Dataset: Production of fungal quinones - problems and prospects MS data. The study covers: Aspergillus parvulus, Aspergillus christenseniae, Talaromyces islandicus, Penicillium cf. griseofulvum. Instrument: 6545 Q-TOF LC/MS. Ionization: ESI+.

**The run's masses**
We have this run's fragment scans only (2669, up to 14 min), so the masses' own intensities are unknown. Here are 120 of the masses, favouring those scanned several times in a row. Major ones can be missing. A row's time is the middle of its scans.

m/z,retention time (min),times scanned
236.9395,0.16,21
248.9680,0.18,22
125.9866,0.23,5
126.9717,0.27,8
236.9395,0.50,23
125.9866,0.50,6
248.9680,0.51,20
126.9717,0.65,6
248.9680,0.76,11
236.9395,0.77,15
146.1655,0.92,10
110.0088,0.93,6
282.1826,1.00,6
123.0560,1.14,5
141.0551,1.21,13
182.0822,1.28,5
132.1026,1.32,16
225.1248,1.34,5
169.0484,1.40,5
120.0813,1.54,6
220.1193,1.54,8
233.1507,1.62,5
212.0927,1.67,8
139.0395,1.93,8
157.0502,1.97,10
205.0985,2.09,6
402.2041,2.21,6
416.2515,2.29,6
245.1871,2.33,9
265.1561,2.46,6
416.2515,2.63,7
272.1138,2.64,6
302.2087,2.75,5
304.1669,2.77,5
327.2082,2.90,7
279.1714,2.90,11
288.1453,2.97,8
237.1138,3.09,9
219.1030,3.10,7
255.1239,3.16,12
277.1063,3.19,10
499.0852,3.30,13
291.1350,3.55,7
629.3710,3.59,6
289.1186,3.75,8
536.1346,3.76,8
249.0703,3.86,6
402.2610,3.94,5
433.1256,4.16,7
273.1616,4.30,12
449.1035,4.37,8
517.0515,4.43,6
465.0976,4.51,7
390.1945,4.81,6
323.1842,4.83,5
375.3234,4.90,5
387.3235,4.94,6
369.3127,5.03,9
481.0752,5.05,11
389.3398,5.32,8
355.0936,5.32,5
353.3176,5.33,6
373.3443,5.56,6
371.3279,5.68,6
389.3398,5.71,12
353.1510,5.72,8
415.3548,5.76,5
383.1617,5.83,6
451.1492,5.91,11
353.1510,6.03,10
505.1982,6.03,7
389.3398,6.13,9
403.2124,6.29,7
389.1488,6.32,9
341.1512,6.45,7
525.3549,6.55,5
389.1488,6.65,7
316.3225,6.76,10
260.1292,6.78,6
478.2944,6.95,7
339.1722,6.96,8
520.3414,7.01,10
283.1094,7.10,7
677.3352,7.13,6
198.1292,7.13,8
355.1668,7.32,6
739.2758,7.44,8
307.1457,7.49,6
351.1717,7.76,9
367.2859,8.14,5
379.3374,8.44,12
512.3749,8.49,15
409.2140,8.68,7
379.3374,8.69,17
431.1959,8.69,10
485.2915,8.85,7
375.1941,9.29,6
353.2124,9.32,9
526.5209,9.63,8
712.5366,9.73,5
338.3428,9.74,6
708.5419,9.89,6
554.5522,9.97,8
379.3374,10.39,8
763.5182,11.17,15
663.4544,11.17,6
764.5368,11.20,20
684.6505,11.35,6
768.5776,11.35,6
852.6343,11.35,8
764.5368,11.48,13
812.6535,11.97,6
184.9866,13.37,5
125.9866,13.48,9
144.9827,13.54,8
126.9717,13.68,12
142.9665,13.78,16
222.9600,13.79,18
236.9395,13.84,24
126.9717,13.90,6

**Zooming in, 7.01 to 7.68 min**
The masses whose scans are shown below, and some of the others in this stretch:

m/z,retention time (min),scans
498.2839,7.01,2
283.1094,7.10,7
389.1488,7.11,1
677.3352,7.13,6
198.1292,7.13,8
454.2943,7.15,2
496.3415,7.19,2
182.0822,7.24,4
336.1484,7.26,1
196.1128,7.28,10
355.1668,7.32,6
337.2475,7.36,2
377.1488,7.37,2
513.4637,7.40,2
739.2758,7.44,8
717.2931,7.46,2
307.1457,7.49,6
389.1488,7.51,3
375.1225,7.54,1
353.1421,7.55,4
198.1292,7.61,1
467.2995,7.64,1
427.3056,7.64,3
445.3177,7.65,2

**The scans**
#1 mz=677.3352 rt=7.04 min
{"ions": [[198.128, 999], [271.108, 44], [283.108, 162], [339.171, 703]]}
Ion formula probably C40H45N4O6+. Another ion of the same compound would help confirm this.
Peaks:
  198.128: C14H16N+
  271.108: C15H15N2O3+
  283.108: C16H15N2O3+
  339.171: C20H23N2O3+

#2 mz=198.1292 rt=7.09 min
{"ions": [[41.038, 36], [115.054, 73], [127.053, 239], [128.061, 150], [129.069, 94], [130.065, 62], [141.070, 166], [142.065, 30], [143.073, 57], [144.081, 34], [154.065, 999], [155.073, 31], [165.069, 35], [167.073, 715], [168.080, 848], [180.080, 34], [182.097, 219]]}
Ion formula C14H16N+; adduct and structure open.
Peaks:
  115.054: C9H7+ (loss of C5H9N)
  127.053: C10H7+ (loss of C4H9N)
  128.061: C10H8+•
  129.069: C10H9+ (loss of C4H7N)
  130.065: C9H8N+ (loss of C5H8)
  141.070: C11H9+ (loss of C3H7N)
  154.065: C11H8N+ (loss of C3H8)
  168.080: C12H10N+ (loss of C2H6)
  182.097: C13H12N+ (loss of CH4)

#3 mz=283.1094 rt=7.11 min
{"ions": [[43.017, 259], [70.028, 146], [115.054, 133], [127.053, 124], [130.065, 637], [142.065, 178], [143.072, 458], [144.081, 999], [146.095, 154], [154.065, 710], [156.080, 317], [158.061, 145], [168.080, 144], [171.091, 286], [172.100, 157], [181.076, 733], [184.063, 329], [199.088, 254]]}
Ion formula probably C16H15N2O3+.
Peaks:
  43.017: C2H3O+
  70.028: C3H4NO+
  115.054: C9H7+
  127.053: C10H7+
  130.065: C9H8N+
  142.065: C10H8N+
  143.072: C10H9N+•
  144.081: C10H10N+
  146.095: C10H12N+
  154.065: C11H8N+
  156.080: C11H10N+
  168.080: C12H10N+
  171.091: C11H11N2+
  172.100: C11H12N2+•
  181.076: C12H9N2+
  184.063: C11H8N2O+•

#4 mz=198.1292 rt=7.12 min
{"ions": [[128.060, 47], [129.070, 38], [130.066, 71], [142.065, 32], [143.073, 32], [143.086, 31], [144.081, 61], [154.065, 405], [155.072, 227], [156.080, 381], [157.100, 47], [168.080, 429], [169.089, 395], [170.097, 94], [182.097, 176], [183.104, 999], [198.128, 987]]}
Ion formula C14H16N+; adduct and structure open.
Peaks:
  130.066: C9H8N+ (loss of C5H8)
  144.081: C10H10N+ (loss of C4H6)
  154.065: C11H8N+ (loss of C3H8)
  155.072: C11H9N+•
  156.080: C11H10N+ (loss of C3H6)
  168.080: C12H10N+ (loss of C2H6)
  169.089: C12H11N+•
  170.097: C12H12N+ (loss of C2H4)
  182.097: C13H12N+ (loss of CH4)
  183.104: C13H13N+•
  198.128: C14H16N+ (precursor)

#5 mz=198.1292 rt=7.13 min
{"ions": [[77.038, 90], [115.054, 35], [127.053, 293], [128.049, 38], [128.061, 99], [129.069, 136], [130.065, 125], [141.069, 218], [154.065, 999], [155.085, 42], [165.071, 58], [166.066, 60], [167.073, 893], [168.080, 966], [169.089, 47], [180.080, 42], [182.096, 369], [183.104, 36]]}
Ion formula C14H16N+; adduct and structure open.
Peaks:
  77.038: C6H5+
  127.053: C10H7+ (loss of C4H9N)
  129.069: C10H9+ (loss of C4H7N)
  130.065: C9H8N+ (loss of C5H8)
  141.069: C11H9+ (loss of C3H7N)
  154.065: C11H8N+ (loss of C3H8)
  155.085: C12H11+ (loss of C2H5N)
  168.080: C12H10N+ (loss of C2H6)
  182.096: C13H12N+ (loss of CH4)

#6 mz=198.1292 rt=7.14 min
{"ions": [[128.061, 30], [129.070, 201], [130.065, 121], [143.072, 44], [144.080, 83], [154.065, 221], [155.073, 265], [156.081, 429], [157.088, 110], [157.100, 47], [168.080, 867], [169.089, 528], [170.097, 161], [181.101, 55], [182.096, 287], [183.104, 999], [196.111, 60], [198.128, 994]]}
Ion formula C14H16N+; adduct and structure open.
Peaks:
  129.070: C10H9+ (loss of C4H7N)
  130.065: C9H8N+ (loss of C5H8)
  144.080: C10H10N+ (loss of C4H6)
  154.065: C11H8N+ (loss of C3H8)
  155.073: C11H9N+•
  156.081: C11H10N+ (loss of C3H6)
  157.088: C11H11N+•
  168.080: C12H10N+ (loss of C2H6)
  169.089: C12H11N+•
  170.097: C12H12N+ (loss of C2H4)
  181.101: C14H13+ (loss of NH3)
  182.096: C13H12N+ (loss of CH4)
  183.104: C13H13N+•
  198.128: C14H16N+ (precursor)

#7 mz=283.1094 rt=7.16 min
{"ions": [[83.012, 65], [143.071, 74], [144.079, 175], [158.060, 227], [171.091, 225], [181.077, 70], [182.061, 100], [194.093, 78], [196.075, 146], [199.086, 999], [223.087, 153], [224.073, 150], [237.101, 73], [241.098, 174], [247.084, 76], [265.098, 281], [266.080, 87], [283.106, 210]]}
Ion formula C16H15N2O3+; adduct and structure open.
Peaks:
  83.012: C4H3O2+
  158.060: C10H8NO+
  171.091: C11H11N2+
  196.075: C13H10NO+ (loss of C3H5NO2)
  199.086: C12H11N2O+ (loss of C4H4O2)
  223.087: C14H11N2O+ (loss of C2H4O2)
  237.101: C15H13N2O+ (loss of CH2O2)
  241.098: C14H13N2O2+ (loss of C2H2O)
  265.098: C16H13N2O2+ (loss of H2O)
  266.080: C16H12NO3+ (loss of NH3)
  283.106: C16H15N2O3+ (precursor)

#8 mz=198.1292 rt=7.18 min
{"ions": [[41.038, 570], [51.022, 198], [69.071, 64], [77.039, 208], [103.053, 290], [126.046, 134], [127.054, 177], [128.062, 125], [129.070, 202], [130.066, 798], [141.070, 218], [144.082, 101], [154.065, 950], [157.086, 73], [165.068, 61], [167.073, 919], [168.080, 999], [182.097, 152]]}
Ion formula C14H16N+; adduct and structure open.
Peaks:
  41.038: C3H5+
  51.022: C4H3+
  69.071: C5H9+
  77.039: C6H5+
  103.053: C8H7+ (loss of C6H9N)
  126.046: C10H6+•
  127.054: C10H7+ (loss of C4H9N)
  128.062: C10H8+•
  129.070: C10H9+ (loss of C4H7N)
  130.066: C9H8N+ (loss of C5H8)
  141.070: C11H9+ (loss of C3H7N)
  154.065: C11H8N+ (loss of C3H8)
  168.080: C12H10N+ (loss of C2H6)
  182.097: C13H12N+ (loss of CH4)

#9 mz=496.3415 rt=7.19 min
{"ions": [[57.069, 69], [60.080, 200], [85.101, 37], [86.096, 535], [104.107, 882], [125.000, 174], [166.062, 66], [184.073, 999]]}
Lipid: LPC 16:0 (C24H50NO7P, [M+H]+). Branching and the place of the chain on the backbone are not determined.
Peaks:
  57.069: C4H9+
  60.080: C3H10N+
  86.096: C5H12N+
  104.107: C5H14NO+
  125.000: C2H6O4P+
  166.062: C5H13NO3P+
  184.073: C5H15NO4P+

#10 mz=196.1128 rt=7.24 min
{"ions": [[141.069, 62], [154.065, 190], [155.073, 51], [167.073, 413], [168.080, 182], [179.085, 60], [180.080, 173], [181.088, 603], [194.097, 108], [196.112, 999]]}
Ion formula C14H14N+; adduct and structure open.
Peaks:
  141.069: C11H9+ (loss of C3H5N)
  154.065: C11H8N+ (loss of C3H6)
  167.073: C12H9N+•
  168.080: C12H10N+ (loss of C2H4)
  179.085: C14H11+ (loss of NH3)
  180.080: C13H10N+ (loss of CH4)
  181.088: C13H11N+•
  196.112: C14H14N+ (precursor)

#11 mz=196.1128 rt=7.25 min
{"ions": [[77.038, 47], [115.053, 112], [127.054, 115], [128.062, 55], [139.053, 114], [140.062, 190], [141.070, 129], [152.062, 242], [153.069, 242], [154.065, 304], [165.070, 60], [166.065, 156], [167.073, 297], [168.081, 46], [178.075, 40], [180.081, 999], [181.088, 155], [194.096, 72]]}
Ion formula C14H14N+; adduct and structure open.
Peaks:
  77.038: C6H5+
  115.053: C9H7+ (loss of C5H7N)
  127.054: C10H7+ (loss of C4H7N)
  139.053: C11H7+ (loss of C3H7N)
  140.062: C11H8+•
  141.070: C11H9+ (loss of C3H5N)
  152.062: C12H8+•
  153.069: C12H9+ (loss of C2H5N)
  154.065: C11H8N+ (loss of C3H6)
  165.070: C13H9+ (loss of CH5N)
  166.065: C12H8N+ (loss of C2H6)
  167.073: C12H9N+•
  168.081: C12H10N+ (loss of C2H4)
  180.081: C13H10N+ (loss of CH4)
  181.088: C13H11N+•

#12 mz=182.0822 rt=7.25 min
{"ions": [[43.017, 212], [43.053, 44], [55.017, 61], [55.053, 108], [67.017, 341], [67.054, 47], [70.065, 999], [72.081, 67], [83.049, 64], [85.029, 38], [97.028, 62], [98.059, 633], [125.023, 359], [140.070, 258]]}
Ion formula C9H12NO3+; adduct and structure open.
Peaks:
  43.017: C2H3O+
  43.053: C3H7+
  55.017: C3H3O+
  55.053: C4H7+
  67.017: C4H3O+
  67.054: C5H7+
  70.065: C4H8N+
  83.049: C5H7O+ (loss of C4H5NO2)
  97.028: C5H5O2+ (loss of C4H7NO)
  98.059: C5H8NO+ (loss of C4H4O2)
  125.023: C6H5O3+ (loss of C3H7N)
  140.070: C7H10NO2+ (loss of C2H2O)

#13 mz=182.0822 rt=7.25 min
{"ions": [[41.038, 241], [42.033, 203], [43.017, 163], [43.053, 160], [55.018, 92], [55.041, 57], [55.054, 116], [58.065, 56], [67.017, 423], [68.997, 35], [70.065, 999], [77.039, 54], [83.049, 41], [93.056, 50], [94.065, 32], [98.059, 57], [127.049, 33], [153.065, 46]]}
Ion C9H12NO3+, likely [M+H]+ of C9H11NO3; structure open.
Candidates for C9H11NO3 [M+H]+, with the chance of each:
  3-(dimethylaminomethylidene)-6-methylpyran-2,4-dione, CC1=CC(=O)C(=CN(C)C)C(=O)O1, p=49%
  not listed, p=51%
Peaks:
  41.038: C3H5+
  43.017: C2H3O+
  43.053: C3H7+
  55.018: C3H3O+
  55.054: C4H7+
  58.065: C3H8N+
  67.017: C4H3O+
  70.065: C4H8N+
  77.039: C6H5+
  83.049: C5H7O+ (loss of C4H5NO2)
  98.059: C5H8NO+ (loss of C4H4O2)

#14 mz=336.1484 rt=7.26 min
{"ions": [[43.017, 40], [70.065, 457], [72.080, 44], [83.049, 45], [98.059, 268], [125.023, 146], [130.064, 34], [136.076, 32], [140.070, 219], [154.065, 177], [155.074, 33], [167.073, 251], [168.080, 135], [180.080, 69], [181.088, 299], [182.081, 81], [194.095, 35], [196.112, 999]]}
Low-mass fragments fit 70.065 C4H8N+. Candidate ion formulas, none certain: C17H23ClN3O2+ 0.42.

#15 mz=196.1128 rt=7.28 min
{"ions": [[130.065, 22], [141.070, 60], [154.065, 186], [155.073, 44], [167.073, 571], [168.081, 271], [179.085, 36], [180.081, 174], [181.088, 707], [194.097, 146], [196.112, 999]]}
Ion formula C14H14N+; adduct and structure open.
Peaks:
  141.070: C11H9+ (loss of C3H5N)
  154.065: C11H8N+ (loss of C3H6)
  167.073: C12H9N+•
  168.081: C12H10N+ (loss of C2H4)
  179.085: C14H11+ (loss of NH3)
  180.081: C13H10N+ (loss of CH4)
  181.088: C13H11N+•
  196.112: C14H14N+ (precursor)

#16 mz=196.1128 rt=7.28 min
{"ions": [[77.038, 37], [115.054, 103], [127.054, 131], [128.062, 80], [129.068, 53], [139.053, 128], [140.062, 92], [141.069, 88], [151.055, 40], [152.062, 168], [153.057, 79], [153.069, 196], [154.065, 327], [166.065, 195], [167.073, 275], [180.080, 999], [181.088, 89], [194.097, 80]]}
Ion formula C14H14N+; adduct and structure open.
Peaks:
  115.054: C9H7+ (loss of C5H7N)
  127.054: C10H7+ (loss of C4H7N)
  139.053: C11H7+ (loss of C3H7N)
  141.069: C11H9+ (loss of C3H5N)
  152.062: C12H8+•
  153.069: C12H9+ (loss of C2H5N)
  154.065: C11H8N+ (loss of C3H6)
  166.065: C12H8N+ (loss of C2H6)
  167.073: C12H9N+•
  180.080: C13H10N+ (loss of CH4)

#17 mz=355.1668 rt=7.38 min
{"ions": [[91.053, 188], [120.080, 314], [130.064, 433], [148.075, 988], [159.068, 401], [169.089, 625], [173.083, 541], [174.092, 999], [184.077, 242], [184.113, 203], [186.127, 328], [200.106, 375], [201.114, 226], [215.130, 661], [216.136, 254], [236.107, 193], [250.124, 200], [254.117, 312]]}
Tentatively Asperorydine H, CNc1cccc2c1C(=O)C1C3C(O)=C(C(C)=O)C(=O)N3C(C)(C)C1C2 (C20H22N2O4, [M+H]+).
Candidates for C20H22N2O4 [M+H]+, with the chance of each:
  Asperorydine H, CNc1cccc2c1C(=O)C1C3C(O)=C(C(C)=O)C(=O)N3C(C)(C)C1C2, p=54%
  not listed, p=46%
Peaks:
  120.080: C8H10N+
  130.064: C9H8N+
  148.075: C9H10NO+
  159.068: C10H9NO+•
  169.089: C12H11N+•
  173.083: C11H11NO+•
  174.092: C11H12NO+
  184.077: C12H10NO+
  186.127: C13H16N+
  200.106: C13H14NO+
  201.114: C13H15NO+•
  215.130: C14H17NO+•
  236.107: C16H14NO+
  250.124: C17H16NO+
  254.117: C16H16NO2+

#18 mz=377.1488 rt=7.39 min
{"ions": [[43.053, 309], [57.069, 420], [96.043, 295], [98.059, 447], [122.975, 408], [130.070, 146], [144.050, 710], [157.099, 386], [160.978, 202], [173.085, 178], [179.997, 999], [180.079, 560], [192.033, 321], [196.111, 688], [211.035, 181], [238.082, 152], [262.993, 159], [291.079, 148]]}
Appears at about the same time as scan 17, and together they fit one molecule, C20H22N2O4, as [M+H]+ there and [M+Na]+ here. That would make the ion C20H22N2NaO4+.
Peaks:
  57.069: C4H9+
  96.043: C5H6NO+
  98.059: C5H8NO+
  180.079: C13H10N+
  196.111: C14H14N+
  211.035: C11H8NaO3+
  238.082: C13H13NNaO2+

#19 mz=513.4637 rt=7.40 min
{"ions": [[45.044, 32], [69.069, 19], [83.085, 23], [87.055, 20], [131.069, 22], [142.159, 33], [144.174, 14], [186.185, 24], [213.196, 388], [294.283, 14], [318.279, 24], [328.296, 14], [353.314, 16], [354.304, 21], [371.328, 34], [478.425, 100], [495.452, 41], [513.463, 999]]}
Best formula C30H60N2O4 as [M+H]+; not identified further.
Peaks:
  69.069: C5H9+
  83.085: C6H11+
  87.055: C3H7N2O+
  131.069: C6H11O3+
  142.159: C9H20N+
  186.185: C11H24NO+
  213.196: C12H25N2O+
  353.314: C21H41N2O2+
  371.328: C21H43N2O3+
  478.425: C30H56NO3+ (loss of H2O + NH3)
  495.452: C30H59N2O3+ (loss of H2O)
  513.463: C30H61N2O4+ (precursor)

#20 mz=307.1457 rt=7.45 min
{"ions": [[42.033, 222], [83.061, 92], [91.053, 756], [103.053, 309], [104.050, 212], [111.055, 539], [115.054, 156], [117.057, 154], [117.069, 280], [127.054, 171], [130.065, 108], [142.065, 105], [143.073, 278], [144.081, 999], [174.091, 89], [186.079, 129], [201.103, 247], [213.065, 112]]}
Ion C19H19N2O2+, likely [M+H]+ of C19H18N2O2; structure open.
Candidates for C19H18N2O2 [M+H]+, with the chance of each:
  COc1nc(Cc2ccccc2)c(=O)[nH]c1Cc1ccccc1, p=36%
  Cn1c(Cc2ccccc2)c(O)nc(Cc2ccccc2)c1=O (in silico), p=4%
  not listed, p=60%
Peaks:
  42.033: C2H4N+
  83.061: C4H7N2+
  91.053: C7H7+
  103.053: C8H7+
  104.050: C7H6N+
  111.055: C5H7N2O+
  115.054: C9H7+
  117.057: C8H7N+•
  117.069: C9H9+
  127.054: C10H7+
  130.065: C9H8N+
  142.065: C10H8N+
  143.073: C10H9N+•
  144.081: C10H10N+
  174.091: C11H12NO+
  186.079: C11H10N2O+•
  201.103: C12H13N2O+
  213.065: C12H9N2O2+ (loss of C7H10)

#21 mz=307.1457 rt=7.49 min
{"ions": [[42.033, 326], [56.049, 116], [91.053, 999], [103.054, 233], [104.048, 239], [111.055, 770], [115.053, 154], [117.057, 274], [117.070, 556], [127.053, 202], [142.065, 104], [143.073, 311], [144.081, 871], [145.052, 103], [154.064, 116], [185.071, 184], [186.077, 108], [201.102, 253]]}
Ion C19H19N2O2+, likely [M+H]+ of C19H18N2O2; structure open.
Candidates for C19H18N2O2 [M+H]+, with the chance of each:
  COc1nc(Cc2ccccc2)c(=O)[nH]c1Cc1ccccc1, p=36%
  Cn1c(Cc2ccccc2)c(O)nc(Cc2ccccc2)c1=O (in silico), p=4%
  not listed, p=60%
Peaks:
  42.033: C2H4N+
  56.049: C3H6N+
  91.053: C7H7+
  103.054: C8H7+
  104.048: C7H6N+
  111.055: C5H7N2O+
  115.053: C9H7+
  117.057: C8H7N+•
  117.070: C9H9+
  127.053: C10H7+
  142.065: C10H8N+
  143.073: C10H9N+•
  144.081: C10H10N+
  145.052: C9H7NO+•
  154.064: C11H8N+
  185.071: C11H9N2O+
  186.077: C11H10N2O+•
  201.102: C12H13N2O+

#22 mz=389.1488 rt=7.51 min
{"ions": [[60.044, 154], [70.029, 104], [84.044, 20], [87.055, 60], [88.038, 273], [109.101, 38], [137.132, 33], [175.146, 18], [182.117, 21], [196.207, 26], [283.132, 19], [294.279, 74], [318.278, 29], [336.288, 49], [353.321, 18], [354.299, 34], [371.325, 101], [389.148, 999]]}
Ion C21H22N2NaO4+, likely [M+Na]+ of C21H22N2O4; structure open. Another ion of the same compound would help confirm this.
Peaks:
  60.044: C2H6NO+
  70.029: C3H4NO+
  84.044: C4H6NO+
  87.055: C3H7N2O+
  88.038: C3H6NO2+
  109.101: C8H13+
  137.132: C10H17+
  182.117: C10H16NO2+
  283.132: C18H19O3+
  389.148: C21H22N2NaO4+ (precursor)

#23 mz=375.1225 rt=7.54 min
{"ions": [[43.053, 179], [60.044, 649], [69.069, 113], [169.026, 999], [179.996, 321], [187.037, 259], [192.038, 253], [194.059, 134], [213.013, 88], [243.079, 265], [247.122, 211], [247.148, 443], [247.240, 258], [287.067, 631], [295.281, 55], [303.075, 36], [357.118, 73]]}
Losses from the precursor: C5H8O4 to 243.079. Low-mass fragments fit 69.069 C5H9+, 60.044 C2H6NO+.

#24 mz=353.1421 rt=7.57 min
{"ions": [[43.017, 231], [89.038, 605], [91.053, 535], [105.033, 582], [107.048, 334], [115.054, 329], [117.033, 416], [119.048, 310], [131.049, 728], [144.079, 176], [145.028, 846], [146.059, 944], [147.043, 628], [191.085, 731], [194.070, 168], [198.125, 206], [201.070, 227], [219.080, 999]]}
Ion C21H21O5+, likely [M+H]+ of C21H20O5; structure open.
Peaks:
  43.017: C2H3O+
  89.038: C7H5+
  91.053: C7H7+
  105.033: C7H5O+
  107.048: C7H7O+
  115.054: C9H7+
  117.033: C8H5O+
  119.048: C8H7O+
  131.049: C9H7O+
  145.028: C9H5O2+
  147.043: C9H7O2+
  191.085: C15H11+
  201.070: C16H9+
  219.080: C16H11O+

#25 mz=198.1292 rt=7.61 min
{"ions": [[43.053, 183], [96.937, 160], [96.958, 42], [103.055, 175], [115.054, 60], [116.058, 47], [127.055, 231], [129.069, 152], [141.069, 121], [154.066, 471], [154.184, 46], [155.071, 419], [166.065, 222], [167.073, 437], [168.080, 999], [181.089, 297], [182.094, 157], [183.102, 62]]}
Ion formula C14H16N+; adduct and structure open.
Peaks:
  43.053: C3H7+
  103.055: C8H7+ (loss of C6H9N)
  115.054: C9H7+ (loss of C5H9N)
  127.055: C10H7+ (loss of C4H9N)
  129.069: C10H9+ (loss of C4H7N)
  141.069: C11H9+ (loss of C3H7N)
  154.066: C11H8N+ (loss of C3H8)
  168.080: C12H10N+ (loss of C2H6)

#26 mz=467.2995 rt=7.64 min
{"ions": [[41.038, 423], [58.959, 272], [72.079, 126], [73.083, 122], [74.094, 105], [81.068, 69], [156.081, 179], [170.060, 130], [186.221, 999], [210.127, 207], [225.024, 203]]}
Ion formula C24H44NaO7+; adduct and structure open. Another ion of the same compound would help confirm this. Some main peaks are unassigned, so the spectrum may be mixed.

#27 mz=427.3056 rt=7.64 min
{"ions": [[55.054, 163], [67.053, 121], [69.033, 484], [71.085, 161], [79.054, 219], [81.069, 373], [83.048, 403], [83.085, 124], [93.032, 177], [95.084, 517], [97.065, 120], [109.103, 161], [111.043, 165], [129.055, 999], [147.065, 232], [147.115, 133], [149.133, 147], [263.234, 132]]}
Ion formula C24H43O6+; adduct and structure open. A better scan would help confirm this.
Candidates for C24H42O6 [M+H]+, with the chance of each:
  CCCCCC=CCC=CCCCCCCCC(=O)OCC(O)C1OCC(O)C1O, p=11%
  CCCCCC=CCC=CCCCCCCCC(=O)OC(CO)C1OCC(O)C1O, p=3%
  not listed, p=86%
Peaks:
  55.054: C4H7+
  67.053: C5H7+
  69.033: C4H5O+
  71.085: C5H11+
  79.054: C6H7+
  81.069: C6H9+
  83.048: C5H7O+
  83.085: C6H11+
  93.032: C6H5O+
  95.084: C7H11+
  97.065: C6H9O+
  129.055: C6H9O3+
  147.065: C6H11O4+
  147.115: C11H15+
  149.133: C11H17+

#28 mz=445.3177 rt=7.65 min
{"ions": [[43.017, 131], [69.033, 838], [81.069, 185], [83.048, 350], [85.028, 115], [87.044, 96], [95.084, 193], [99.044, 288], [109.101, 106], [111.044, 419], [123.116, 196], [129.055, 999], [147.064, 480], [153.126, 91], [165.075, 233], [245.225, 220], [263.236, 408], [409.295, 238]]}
A weak lead: FA 18:2 ester of mannitol, C24H44O7, [M+H]+.
Peaks:
  43.017: C2H3O+
  69.033: C4H5O+
  81.069: C6H9+
  83.048: C5H7O+
  85.028: C4H5O2+
  87.044: C4H7O2+
  99.044: C5H7O2+
  109.101: C8H13+
  111.044: C6H7O2+
  123.116: C9H15+
  129.055: C6H9O3+
  147.064: C6H11O4+
  153.126: C10H17O+
  165.075: C6H13O5+
  263.236: C18H31O+
  409.295: C24H41O5+ (loss of 2 H2O)

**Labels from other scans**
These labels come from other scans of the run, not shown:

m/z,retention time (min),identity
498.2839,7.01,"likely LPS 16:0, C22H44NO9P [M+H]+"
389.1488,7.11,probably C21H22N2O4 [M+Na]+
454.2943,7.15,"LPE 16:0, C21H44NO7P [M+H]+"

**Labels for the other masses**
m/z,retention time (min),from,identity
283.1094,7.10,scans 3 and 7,tentatively C16H15N2O3+
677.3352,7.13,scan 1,tentatively C40H45N4O6+
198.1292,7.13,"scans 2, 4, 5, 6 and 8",C14H16N+
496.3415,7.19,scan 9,"LPC 16:0, C24H50NO7P [M+H]+"
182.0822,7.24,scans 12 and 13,probably C9H11NO3 [M+H]+
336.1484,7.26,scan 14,unknown
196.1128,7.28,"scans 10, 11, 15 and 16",C14H14N+
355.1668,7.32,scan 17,"tentatively Asperorydine H, C20H22N2O4 [M+H]+"
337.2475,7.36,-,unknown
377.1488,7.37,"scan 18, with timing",probably [M+Na]+ of the molecule that gives 355.1668 (tentatively Asperorydine H)
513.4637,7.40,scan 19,probably C30H60N2O4 [M+H]+
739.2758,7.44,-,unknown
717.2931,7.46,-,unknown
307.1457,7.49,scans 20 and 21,probably C19H18N2O2 [M+H]+
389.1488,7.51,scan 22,probably C21H22N2O4 [M+Na]+
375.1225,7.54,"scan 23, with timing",probably [M+Na]+ of the molecule that gives 353.1421 (C21H20O5)
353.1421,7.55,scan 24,probably C21H20O5 [M+H]+
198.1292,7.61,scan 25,C14H16N+
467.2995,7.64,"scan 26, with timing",probably [M+Na]+ of the molecule that gives 445.3177 (tentatively FA 18:2 ester of mannitol)
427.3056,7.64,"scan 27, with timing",probably [M+H-H2O]+ of the molecule that gives 445.3177 (tentatively FA 18:2 ester of mannitol)
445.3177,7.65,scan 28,"tentatively FA 18:2 ester of mannitol, C24H44O7 [M+H]+"

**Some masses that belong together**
- At 7.32 min, 2 masses probably come from one molecule, tentatively Asperorydine H (C20H22N2O4): 355.1668 [M+H]+ and 377.1488 [M+Na]+.
- At 7.55 min, 2 masses probably come from one molecule, C21H20O5: 353.1421 [M+H]+ and 375.1225 [M+Na]+.
- At 7.65 min, 3 masses probably come from one molecule, tentatively FA 18:2 ester of mannitol (C24H44O7): 445.3177 [M+H]+, 467.2995 [M+Na]+ and 427.3056 [M+H-H2O]+.